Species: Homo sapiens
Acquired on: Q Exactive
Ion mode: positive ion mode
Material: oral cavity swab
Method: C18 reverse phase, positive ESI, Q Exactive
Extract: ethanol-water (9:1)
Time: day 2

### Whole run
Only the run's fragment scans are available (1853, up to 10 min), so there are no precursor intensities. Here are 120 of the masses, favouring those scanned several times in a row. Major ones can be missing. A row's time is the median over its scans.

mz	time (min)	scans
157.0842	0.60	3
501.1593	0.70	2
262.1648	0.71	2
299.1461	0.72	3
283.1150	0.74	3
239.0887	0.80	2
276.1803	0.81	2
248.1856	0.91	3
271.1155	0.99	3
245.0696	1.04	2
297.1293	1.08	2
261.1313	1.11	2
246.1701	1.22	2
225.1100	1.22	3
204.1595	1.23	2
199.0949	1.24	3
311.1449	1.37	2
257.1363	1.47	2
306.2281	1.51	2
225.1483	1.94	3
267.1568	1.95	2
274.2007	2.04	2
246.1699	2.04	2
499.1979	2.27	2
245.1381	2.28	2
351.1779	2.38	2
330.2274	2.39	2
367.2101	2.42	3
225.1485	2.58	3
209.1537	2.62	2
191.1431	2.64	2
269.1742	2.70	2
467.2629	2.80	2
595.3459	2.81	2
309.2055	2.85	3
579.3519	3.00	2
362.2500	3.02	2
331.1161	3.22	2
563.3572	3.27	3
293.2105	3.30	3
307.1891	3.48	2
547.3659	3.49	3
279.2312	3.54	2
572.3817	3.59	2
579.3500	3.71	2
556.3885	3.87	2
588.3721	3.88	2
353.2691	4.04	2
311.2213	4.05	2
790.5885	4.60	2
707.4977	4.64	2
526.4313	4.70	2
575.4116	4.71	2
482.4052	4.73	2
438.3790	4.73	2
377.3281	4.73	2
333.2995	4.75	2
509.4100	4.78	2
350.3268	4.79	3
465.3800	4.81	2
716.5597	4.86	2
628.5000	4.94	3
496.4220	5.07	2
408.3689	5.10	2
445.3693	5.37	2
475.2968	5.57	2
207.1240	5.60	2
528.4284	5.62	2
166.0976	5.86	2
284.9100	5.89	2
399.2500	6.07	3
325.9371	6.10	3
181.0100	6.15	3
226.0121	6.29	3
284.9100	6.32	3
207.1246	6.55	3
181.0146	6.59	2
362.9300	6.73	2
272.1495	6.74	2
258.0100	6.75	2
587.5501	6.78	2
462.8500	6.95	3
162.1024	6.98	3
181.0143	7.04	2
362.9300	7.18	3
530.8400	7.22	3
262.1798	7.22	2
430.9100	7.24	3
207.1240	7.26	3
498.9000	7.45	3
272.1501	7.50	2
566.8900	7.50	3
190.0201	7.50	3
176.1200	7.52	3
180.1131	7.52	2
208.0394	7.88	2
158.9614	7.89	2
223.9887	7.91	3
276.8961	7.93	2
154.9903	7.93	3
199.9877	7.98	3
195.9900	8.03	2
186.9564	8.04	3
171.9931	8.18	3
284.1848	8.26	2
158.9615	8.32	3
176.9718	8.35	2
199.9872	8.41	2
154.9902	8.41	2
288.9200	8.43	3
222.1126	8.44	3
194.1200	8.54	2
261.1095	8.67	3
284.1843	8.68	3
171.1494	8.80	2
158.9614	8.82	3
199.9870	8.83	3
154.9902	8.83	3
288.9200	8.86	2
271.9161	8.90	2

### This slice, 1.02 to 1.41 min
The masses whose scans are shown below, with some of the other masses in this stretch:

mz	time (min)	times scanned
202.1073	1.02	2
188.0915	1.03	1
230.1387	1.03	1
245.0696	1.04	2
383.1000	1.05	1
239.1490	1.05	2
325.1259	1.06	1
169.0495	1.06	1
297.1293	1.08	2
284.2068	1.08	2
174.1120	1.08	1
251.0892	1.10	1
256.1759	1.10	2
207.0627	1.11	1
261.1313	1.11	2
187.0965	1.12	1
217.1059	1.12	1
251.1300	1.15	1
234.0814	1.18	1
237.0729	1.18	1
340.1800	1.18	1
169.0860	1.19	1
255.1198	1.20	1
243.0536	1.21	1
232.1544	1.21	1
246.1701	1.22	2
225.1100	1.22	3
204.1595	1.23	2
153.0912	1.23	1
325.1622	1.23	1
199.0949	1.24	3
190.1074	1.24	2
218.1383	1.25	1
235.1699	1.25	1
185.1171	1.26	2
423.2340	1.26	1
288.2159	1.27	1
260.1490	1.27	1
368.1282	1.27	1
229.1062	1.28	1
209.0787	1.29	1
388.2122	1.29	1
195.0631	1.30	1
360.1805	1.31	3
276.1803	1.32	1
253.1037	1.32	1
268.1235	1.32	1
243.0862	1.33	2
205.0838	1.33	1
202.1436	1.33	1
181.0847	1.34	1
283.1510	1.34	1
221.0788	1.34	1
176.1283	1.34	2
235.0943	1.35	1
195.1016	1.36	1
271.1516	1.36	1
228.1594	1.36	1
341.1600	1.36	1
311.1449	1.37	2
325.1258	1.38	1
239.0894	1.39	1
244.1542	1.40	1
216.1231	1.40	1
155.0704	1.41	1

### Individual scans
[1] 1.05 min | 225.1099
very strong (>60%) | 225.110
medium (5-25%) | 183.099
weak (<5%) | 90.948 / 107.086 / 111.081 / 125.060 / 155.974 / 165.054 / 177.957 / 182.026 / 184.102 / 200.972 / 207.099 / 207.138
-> Likely formula C10H18O4 ([M+Na]+, ion C10H18NaO4+). A better scan would help confirm this.
Peaks: 225.110: C10H18NaO4+ (precursor) | 207.099: C10H16NaO3+ (H2O lost) | 183.099: C8H16NaO3+ (C2H2O lost) | 125.060: C7H9O2+ | 111.081: C7H11O+ (C3H7NaO3 lost) | 107.086: C8H11+

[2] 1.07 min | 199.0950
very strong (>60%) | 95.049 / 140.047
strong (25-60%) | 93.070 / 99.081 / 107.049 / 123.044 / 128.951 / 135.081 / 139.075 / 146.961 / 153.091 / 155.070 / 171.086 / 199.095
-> Likely formula C10H14O4 ([M+H]+, ion C10H15O4+). A better scan would help confirm this.
Peaks: 199.095: C10H15O4+ (precursor) | 155.070: C8H11O3+ (C2H4O lost) | 153.091: C9H13O2+ (CH2O2 lost) | 140.047: C7H8O3+• | 139.075: C8H11O2+ (C2H4O2 lost) | 135.081: C9H11O+ (CH2O2 + H2O lost) | 123.044: C7H7O2+ (C3H8O2 lost) | 107.049: C7H7O+ (C3H8O3 lost) | 99.081: C6H11O+ (C4H4O3 lost) | 95.049: C6H7O+ (C4H8O3 lost) | 93.070: C7H9+ (C3H6O4 lost)

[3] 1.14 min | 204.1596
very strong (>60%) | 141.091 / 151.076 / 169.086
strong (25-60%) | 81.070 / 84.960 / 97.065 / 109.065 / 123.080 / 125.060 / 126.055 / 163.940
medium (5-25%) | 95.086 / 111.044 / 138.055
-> Tentative composition C10H22NO3+. Much of the strong signal is not assigned to this ion.

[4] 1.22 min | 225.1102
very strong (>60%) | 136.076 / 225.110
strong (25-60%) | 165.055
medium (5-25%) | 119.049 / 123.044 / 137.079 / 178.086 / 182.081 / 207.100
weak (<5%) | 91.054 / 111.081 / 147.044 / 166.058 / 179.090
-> The ion is C10H18NaO4+. A better scan would help confirm this. Much of the strong signal is not assigned to this ion.

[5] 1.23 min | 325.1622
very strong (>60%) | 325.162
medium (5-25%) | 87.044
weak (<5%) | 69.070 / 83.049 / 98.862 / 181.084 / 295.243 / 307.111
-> The ion is C15H26NaO6+. A better scan would help confirm this.
Peaks: 325.162: C15H26NaO6+ (precursor) | 181.084: C8H14NaO3+ (C7H12O3 lost) | 87.044: C4H7O2+ | 83.049: C5H7O+ | 69.070: C5H9+

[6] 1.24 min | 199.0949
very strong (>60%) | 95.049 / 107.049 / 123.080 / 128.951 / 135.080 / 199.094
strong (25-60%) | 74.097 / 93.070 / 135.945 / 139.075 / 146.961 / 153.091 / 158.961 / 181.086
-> Mass differences fit H2O to 181.086. By mass alone: 93.070 C7H9+. No confident formula. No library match.

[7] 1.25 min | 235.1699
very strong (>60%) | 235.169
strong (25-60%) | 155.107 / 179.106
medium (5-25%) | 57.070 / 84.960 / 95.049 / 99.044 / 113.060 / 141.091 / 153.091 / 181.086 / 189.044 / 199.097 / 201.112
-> Likely formula C15H22O2 ([M+H]+, ion C15H23O2+).
Peaks: 235.169: C15H23O2+ (precursor) | 179.106: C11H15O2+ (C4H8 lost) | 155.107: C9H15O2+ (C6H8 lost) | 153.091: C9H13O2+ (C6H10 lost) | 141.091: C8H13O2+ (C7H10 lost) | 113.060: C6H9O2+ (C9H14 lost) | 99.044: C5H7O2+ (C10H16 lost) | 95.049: C6H7O+ (C9H16O lost) | 57.070: C4H9+ (C11H14O2 lost)

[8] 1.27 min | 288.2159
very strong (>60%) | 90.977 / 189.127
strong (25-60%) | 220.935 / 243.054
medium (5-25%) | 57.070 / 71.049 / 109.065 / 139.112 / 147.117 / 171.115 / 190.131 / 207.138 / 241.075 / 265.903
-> Tentative composition C15H30NO4+. A better scan would help confirm this. Much of the strong signal is not assigned to this ion.

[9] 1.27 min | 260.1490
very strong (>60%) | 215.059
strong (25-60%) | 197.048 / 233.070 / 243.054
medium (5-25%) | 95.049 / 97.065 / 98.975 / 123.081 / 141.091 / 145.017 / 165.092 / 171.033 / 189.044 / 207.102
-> Tentative composition C12H22NO5+. A better scan would help confirm this. Much of the strong signal is not assigned to this ion.

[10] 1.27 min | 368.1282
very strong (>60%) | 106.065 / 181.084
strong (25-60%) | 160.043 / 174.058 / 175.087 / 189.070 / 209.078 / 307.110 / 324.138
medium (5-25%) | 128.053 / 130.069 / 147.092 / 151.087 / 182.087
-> Likely formula C16H21N3O5S ([M+H]+, ion C16H22N3O5S+). Class: Carboxylic acids and derivatives.
Peaks: 324.138: C15H22N3O3S+ (CO2 lost) | 307.110: C15H19N2O3S+ (CH3NO2 lost) | 181.084: C8H11N3O2+• | 175.087: C10H11N2O+ (C6H11NO4S lost) | 174.058: C7H12NO2S+ (C9H10N2O3 lost) | 160.043: C6H10NO2S+ | 151.087: C8H11N2O+ | 147.092: C9H11N2+ | 130.069: C6H12NS+ | 128.053: C6H10NS+ | 106.065: C7H8N+
Structure candidates for C16H21N3O5S [M+H]+, most likely first: CC1(C)SC(C(NC(=O)C(N)c2ccccc2)C(=O)O)NC1C(=O)O (43%) | CC(C)(S)C(N=CC(NC(=O)C(N)c1ccccc1)C(=O)O)C(=O)O (in silico) (3%) | something else (54%)

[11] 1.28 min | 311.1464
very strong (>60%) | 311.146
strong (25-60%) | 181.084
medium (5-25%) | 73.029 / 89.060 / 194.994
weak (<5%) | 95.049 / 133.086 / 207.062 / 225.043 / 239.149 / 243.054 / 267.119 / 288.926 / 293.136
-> Tentative composition C14H24NaO6+.
Peaks: 311.146: C14H24NaO6+ (precursor) | 293.136: C14H22NaO5+ (H2O lost) | 267.119: C12H20NaO5+ (C2H4O lost) | 239.149: C10H23O6+ (C4HNa lost) | 207.062: C9H12NaO4+ (C5H12O2 lost) | 181.084: C8H14NaO3+ (C6H10O3 lost) | 133.086: C6H13O3+ (C8H11NaO3 lost) | 95.049: C6H7O+ | 89.060: C4H9O2+ | 73.029: C3H5O2+
Structure candidates for C14H24O6 [M+Na]+, most likely first: oscr#13, CC1OC(OCCCCCC=CC(=O)O)C(O)CC1O (10%) | ascr#13, CC(CCCC=CC(=O)O)OC1OC(C)C(O)CC1O (6%) | CC(C=CCC(=O)O)C(C)OC1OC(C)C(O)CC1O (4%) | CC1OC(OC(C)(C)CCC=CC(=O)O)C(O)CC1O (4%) | something else (76%)

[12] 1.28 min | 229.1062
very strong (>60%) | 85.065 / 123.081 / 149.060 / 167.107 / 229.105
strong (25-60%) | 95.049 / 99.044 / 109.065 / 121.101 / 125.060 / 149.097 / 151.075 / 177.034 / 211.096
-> Mass differences fit H2O to 211.096. Ranked ion formulas (unconfirmed): C11H17O5+ 0.85. The first would be C11H16O5 as [M+H]+. If C11H17O5+: fragments: 211.096 C11H15O4+, 167.107 C10H15O2+, 151.075 C9H11O2+, 149.097 C10H13O+, 149.060 C9H9O2+, 125.060 C7H9O2+, 123.081 C8H11O+, 121.101 C9H13+, 109.065 C7H9O+, 99.044 C5H7O2+, 95.049 C6H7O+, 85.065 C5H9O+. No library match.

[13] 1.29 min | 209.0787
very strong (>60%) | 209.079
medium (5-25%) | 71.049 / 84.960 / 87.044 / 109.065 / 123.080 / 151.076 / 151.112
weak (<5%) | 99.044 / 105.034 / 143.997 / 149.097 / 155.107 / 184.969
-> Likely formula C9H14O4 ([M+Na]+, ion C9H14NaO4+). This ion alone may not settle the call.
Peaks: 209.079: C9H14NaO4+ (precursor) | 151.076: C9H11O2+ | 123.080: C8H11O+ (CH3NaO3 lost) | 109.065: C7H9O+ (C2H5NaO3 lost) | 105.034: C7H5O+ | 99.044: C5H7O2+ (C4H7NaO2 lost) | 87.044: C4H7O2+ (C5H7NaO2 lost) | 71.049: C4H7O+ (C5H7NaO3 lost)

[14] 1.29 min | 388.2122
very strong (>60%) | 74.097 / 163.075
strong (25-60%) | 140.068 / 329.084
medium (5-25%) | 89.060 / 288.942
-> Tentative composition C22H30NO5+.
Peaks: 163.075: C10H11O2+ | 74.097: C4H12N+

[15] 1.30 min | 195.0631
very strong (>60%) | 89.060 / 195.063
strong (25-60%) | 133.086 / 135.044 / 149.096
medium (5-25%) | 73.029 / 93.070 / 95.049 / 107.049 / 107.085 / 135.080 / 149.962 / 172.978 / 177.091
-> Tentative composition C8H12NaO4+. A better scan would help confirm this.
Peaks: 195.063: C8H12NaO4+ (precursor) | 135.044: C8H7O2+ | 107.049: C7H7O+ | 95.049: C6H7O+ (C2H5NaO3 lost) | 93.070: C7H9+ (CH3NaO4 lost) | 89.060: C4H9O2+ (C4H3NaO2 lost) | 73.029: C3H5O2+ (C5H7NaO2 lost)

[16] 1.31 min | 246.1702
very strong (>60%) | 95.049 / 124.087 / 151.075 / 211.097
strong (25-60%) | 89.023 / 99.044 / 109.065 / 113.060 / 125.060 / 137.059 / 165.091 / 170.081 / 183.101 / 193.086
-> Tentative composition C12H24NO4+.
Peaks: 183.101: C10H15O3+ | 165.091: C10H13O2+ | 151.075: C9H11O2+ | 125.060: C7H9O2+ | 113.060: C6H9O2+ (C6H15NO2 lost) | 109.065: C7H9O+ | 99.044: C5H7O2+ (C7H17NO2 lost) | 95.049: C6H7O+ | 89.023: C3H5O3+ (C9H19NO lost)

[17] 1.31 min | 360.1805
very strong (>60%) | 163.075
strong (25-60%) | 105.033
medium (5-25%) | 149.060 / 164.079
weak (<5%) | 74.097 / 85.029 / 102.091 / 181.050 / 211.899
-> Tentatively Di(propylene glycol) dibenzoate, CC(COCC(C)OC(=O)c1ccccc1)OC(=O)c1ccccc1 (C20H22O5, [M+NH4]+).
Peaks: 163.075: C10H11O2+ (C10H15NO3 lost) | 149.060: C9H9O2+ | 105.033: C7H5O+ | 85.029: C4H5O2+
Structure candidates for C20H22O5 [M+NH4]+, most likely first: Di(propylene glycol) dibenzoate, CC(COCC(C)OC(=O)c1ccccc1)OC(=O)c1ccccc1 (62%) | 2-(2-benzoyloxypropoxy)propyl benzoate, CC(COC(=O)c1ccccc1)OCC(C)OC(=O)c1ccccc1 (14%) | 2-(1-benzoyloxypropan-2-yloxy)propyl benzoate, CC(COC(=O)c1ccccc1)OC(C)COC(=O)c1ccccc1 (6%) | 3-(3-benzoyloxypropoxy)propyl benzoate, O=C(OCCCOCCCOC(=O)c1ccccc1)c1ccccc1 (4%) | something else (14%)

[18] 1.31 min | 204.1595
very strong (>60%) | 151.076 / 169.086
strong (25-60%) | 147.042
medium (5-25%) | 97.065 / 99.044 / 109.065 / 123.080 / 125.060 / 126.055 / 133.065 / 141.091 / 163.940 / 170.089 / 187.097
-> Tentative composition C10H22NO3+. Much of the strong signal is not assigned to this ion.

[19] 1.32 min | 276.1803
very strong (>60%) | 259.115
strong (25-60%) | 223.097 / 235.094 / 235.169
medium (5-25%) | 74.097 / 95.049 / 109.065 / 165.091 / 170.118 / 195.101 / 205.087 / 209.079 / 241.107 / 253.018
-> Tentative composition C13H26NO5+. This ion alone may not settle the call. Much of the strong signal is not assigned to this ion.

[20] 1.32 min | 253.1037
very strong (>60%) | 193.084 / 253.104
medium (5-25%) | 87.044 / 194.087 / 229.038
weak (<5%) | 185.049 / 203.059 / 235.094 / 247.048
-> Likely formula C11H18O5 ([M+Na]+, ion C11H18NaO5+). A better scan would help confirm this.
Peaks: 253.104: C11H18NaO5+ (precursor) | 193.084: C9H14NaO3+ (C2H4O2 lost) | 87.044: C4H7O2+ (C7H11NaO3 lost)

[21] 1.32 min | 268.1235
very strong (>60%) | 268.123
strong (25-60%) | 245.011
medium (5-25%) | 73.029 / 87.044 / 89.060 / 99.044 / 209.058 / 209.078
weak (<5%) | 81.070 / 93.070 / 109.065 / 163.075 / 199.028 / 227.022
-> Tentative composition C12H20NaO5+. What was isolated is the M+1 isotope of that ion.

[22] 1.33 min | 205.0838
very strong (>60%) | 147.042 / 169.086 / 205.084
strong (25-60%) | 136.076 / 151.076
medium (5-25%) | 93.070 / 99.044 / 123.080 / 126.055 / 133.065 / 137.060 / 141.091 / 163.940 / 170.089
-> Likely formula C10H14O3 ([M+Na]+, ion C10H14NaO3+). A better scan would help confirm this.
Peaks: 205.084: C10H14NaO3+ (precursor) | 169.086: C9H13O3+ (CHNa lost) | 151.076: C9H11O2+ (CH3NaO lost) | 147.042: C7H8NaO2+ (C3H6O lost) | 141.091: C8H13O2+ (C2HNaO lost) | 137.060: C8H9O2+ (C2H5NaO lost) | 133.065: C9H9O+ | 123.080: C8H11O+ (C2H3NaO2 lost) | 99.044: C5H7O2+ (C5H7NaO lost) | 93.070: C7H9+ (C3H5NaO3 lost)

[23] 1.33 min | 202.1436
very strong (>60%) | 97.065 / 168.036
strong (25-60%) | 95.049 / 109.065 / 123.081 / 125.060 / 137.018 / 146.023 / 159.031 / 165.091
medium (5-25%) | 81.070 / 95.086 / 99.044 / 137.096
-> Likely formula C10H16O3 ([M+NH4]+, ion C10H20NO3+).
Peaks: 137.096: C9H13O+ | 125.060: C7H9O2+ | 123.081: C8H11O+ | 109.065: C7H9O+ | 99.044: C5H7O2+ (C5H13NO lost) | 97.065: C6H9O+ (C4H11NO2 lost) | 95.086: C7H11+ (C3H9NO3 lost) | 95.049: C6H7O+ | 81.070: C6H9+ (C4H11NO3 lost)

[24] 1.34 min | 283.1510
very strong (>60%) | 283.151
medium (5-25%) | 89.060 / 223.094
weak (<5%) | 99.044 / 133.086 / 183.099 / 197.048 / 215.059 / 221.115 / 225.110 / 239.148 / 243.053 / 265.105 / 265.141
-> Tentative composition C13H24NaO5+. A better scan would help confirm this.
Peaks: 283.151: C13H24NaO5+ (precursor) | 265.141: C13H22NaO4+ (H2O lost) | 225.110: C10H18NaO4+ (C3H6O lost) | 223.094: C10H16NaO4+ (C3H8O lost) | 221.115: C11H18NaO3+ (C2H6O2 lost) | 183.099: C8H16NaO3+ (C5H8O2 lost) | 133.086: C6H13O3+ (C7H11NaO2 lost) | 99.044: C5H7O2+ (C8H17NaO3 lost) | 89.060: C4H9O2+ (C9H15NaO3 lost)

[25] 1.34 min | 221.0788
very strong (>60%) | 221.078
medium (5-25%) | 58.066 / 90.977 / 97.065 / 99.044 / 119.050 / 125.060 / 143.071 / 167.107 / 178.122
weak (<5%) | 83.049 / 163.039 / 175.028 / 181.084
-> Likely formula C10H14O4 ([M+Na]+, ion C10H14NaO4+). A better scan would help confirm this.
Peaks: 221.078: C10H14NaO4+ (precursor) | 143.071: C7H11O3+ (C3H3NaO lost) | 125.060: C7H9O2+ (C3H5NaO2 lost) | 119.050: C8H7O+ | 99.044: C5H7O2+ (C5H7NaO2 lost) | 97.065: C6H9O+ (C4H5NaO3 lost) | 83.049: C5H7O+ (C5H7NaO3 lost)
Structure candidates for C10H14O4 [M+Na]+, most likely first: Guaifenesin, COc1ccccc1OCC(O)CO (14%) | something else (86%)

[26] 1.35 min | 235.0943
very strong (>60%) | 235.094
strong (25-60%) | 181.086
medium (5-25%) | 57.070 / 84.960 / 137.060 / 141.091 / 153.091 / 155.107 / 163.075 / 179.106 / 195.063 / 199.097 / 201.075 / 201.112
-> Likely formula C11H16O4 ([M+Na]+, ion C11H16NaO4+). A better scan would help confirm this.
Peaks: 235.094: C11H16NaO4+ (precursor) | 199.097: C10H15O4+ (CHNa lost) | 195.063: C8H12NaO4+ (C3H4 lost) | 181.086: C10H13O3+ (CH3NaO lost) | 163.075: C10H11O2+ | 155.107: C9H15O2+ (C2HNaO2 lost) | 153.091: C9H13O2+ (C2H3NaO2 lost) | 141.091: C8H13O2+ (C3H3NaO2 lost) | 137.060: C8H9O2+ (C3H7NaO2 lost) | 57.070: C4H9+ (C7H7NaO4 lost)

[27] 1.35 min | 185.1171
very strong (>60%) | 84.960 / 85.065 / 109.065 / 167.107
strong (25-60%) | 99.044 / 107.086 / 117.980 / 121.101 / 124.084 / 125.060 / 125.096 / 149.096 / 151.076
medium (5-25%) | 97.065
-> Elutes with scan 23, and the two masses fit one molecule, C10H16O3, as [M+NH4]+ there and [M+H]+ here. So this ion is probably C10H17O3+.
Peaks: 167.107: C10H15O2+ (H2O lost) | 151.076: C9H11O2+ | 149.096: C10H13O+ (2 H2O lost) | 125.096: C8H13O+ (C2H4O2 lost) | 125.060: C7H9O2+ (C3H8O lost) | 121.101: C9H13+ (CH2O2 + H2O lost) | 109.065: C7H9O+ (C3H8O2 lost) | 107.086: C8H11+ (C2H6O3 lost) | 99.044: C5H7O2+ (C5H10O lost) | 97.065: C6H9O+ (C4H8O2 lost) | 85.065: C5H9O+ (C5H8O2 lost)

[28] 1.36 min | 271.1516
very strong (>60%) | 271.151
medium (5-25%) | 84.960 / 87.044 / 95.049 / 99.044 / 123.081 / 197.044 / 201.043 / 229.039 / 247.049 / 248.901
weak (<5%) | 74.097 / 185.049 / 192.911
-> Tentative composition C12H24NaO5+.

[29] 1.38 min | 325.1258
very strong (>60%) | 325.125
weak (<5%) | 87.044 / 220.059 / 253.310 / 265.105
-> Tentative composition C14H22NaO7+.
Peaks: 325.125: C14H22NaO7+ (precursor) | 265.105: C12H18NaO5+ (C2H4O2 lost) | 87.044: C4H7O2+
Structure candidates for C14H22O7 [M+Na]+, most likely first: CCC(CC(O)C(O)C(O)C1CC=CC(=O)O1)OC(C)=O (15%) | CC(=O)OC1C2OC(C)(C)OC2COC2OC(C)(C)OC21 (3%) | COC(=O)C12CCCCC1(O)C1OC(C)(C)OC1C(O)O2 (3%) | something else (79%)

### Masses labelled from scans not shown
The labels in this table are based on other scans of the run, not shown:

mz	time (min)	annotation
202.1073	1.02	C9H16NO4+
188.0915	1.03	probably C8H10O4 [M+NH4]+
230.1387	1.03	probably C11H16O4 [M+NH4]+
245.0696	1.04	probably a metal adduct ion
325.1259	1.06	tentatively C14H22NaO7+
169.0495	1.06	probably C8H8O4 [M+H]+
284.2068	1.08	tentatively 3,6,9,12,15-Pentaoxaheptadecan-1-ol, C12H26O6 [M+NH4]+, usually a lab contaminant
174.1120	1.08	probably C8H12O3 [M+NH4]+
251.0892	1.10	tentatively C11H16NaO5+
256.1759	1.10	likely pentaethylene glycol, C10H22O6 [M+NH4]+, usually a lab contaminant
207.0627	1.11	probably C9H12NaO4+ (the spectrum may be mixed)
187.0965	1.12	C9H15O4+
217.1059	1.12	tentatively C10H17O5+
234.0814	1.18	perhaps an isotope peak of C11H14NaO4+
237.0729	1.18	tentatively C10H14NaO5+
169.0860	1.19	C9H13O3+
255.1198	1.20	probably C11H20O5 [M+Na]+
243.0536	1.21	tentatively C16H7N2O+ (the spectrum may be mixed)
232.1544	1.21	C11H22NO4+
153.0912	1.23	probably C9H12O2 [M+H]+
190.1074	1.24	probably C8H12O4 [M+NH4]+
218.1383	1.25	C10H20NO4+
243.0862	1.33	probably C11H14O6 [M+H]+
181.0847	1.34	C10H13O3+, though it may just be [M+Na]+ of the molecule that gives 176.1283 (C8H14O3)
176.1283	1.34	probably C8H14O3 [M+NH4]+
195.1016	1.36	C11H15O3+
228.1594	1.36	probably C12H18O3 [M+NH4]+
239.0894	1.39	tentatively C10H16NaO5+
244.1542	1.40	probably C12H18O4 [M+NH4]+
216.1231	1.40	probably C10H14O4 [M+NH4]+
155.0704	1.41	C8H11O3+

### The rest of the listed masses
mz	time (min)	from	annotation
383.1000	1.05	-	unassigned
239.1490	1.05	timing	probably [M+H]+ of the molecule that gives 256.1759 (likely pentaethylene glycol), usually a lab contaminant
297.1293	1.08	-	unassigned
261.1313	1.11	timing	probably [M+Na]+ of the molecule that gives 256.1759 (likely pentaethylene glycol), usually a lab contaminant
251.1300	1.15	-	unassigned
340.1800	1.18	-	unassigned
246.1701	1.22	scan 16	tentatively C12H24NO4+
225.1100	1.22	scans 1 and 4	probably C10H18O4 [M+Na]+
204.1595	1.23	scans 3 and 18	tentatively C10H22NO3+ (the spectrum may be mixed)
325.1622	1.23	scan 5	probably C15H26NaO6+
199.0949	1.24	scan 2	probably C10H14O4 [M+H]+
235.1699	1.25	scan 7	probably C15H22O2 [M+H]+
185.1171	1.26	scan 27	probably C10H16O3 [M+H]+
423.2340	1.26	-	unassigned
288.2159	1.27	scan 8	tentatively C15H30NO4+ (the spectrum may be mixed)
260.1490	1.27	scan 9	tentatively C12H22NO5+ (the spectrum may be mixed)
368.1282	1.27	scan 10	probably C16H21N3O5S [M+H]+
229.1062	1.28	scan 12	unassigned
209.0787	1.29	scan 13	probably C9H14O4 [M+Na]+
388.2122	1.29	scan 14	tentatively C22H30NO5+
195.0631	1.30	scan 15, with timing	probably [M+Na]+ of the molecule that gives 190.1074 (C8H12O4)
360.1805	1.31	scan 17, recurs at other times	tentatively Di(propylene glycol) dibenzoate, C20H22O5 [M+NH4]+, usually a lab contaminant (perhaps background, or a peak's tail)
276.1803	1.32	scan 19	tentatively C13H26NO5+ (the spectrum may be mixed)
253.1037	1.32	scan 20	probably C11H18O5 [M+Na]+
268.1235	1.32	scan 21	perhaps an isotope peak of C12H20NaO5+
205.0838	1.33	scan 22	probably C10H14O3 [M+Na]+
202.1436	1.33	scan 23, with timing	probably [M+NH4]+ of the molecule that gives 185.1171 (C10H16O3)
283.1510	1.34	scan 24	tentatively C13H24NaO5+
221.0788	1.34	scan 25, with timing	probably [M+Na]+ of the molecule that gives 216.1231 (C10H14O4)
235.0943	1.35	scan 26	probably C11H16O4 [M+Na]+
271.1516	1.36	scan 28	tentatively C12H24NaO5+
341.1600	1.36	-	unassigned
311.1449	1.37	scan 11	tentatively C14H24NaO6+
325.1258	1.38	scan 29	tentatively C14H22NaO7+

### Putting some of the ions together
- At 1.10 min, 3 masses probably come from one molecule, likely pentaethylene glycol (C10H22O6), usually a lab contaminant: 256.1759 [M+NH4]+, 239.1490 [M+H]+ and 261.1313 [M+Na]+.
- At 1.24 min, 2 masses probably come from one molecule, C8H12O4: 190.1074 [M+NH4]+ and 195.0631 [M+Na]+.
- At 1.26 min, 2 masses probably come from one molecule, C10H16O3: 185.1171 [M+H]+ and 202.1436 [M+NH4]+.
- At 1.40 min, 2 masses probably come from one molecule, C10H14O4: 216.1231 [M+NH4]+ and 221.0788 [M+Na]+.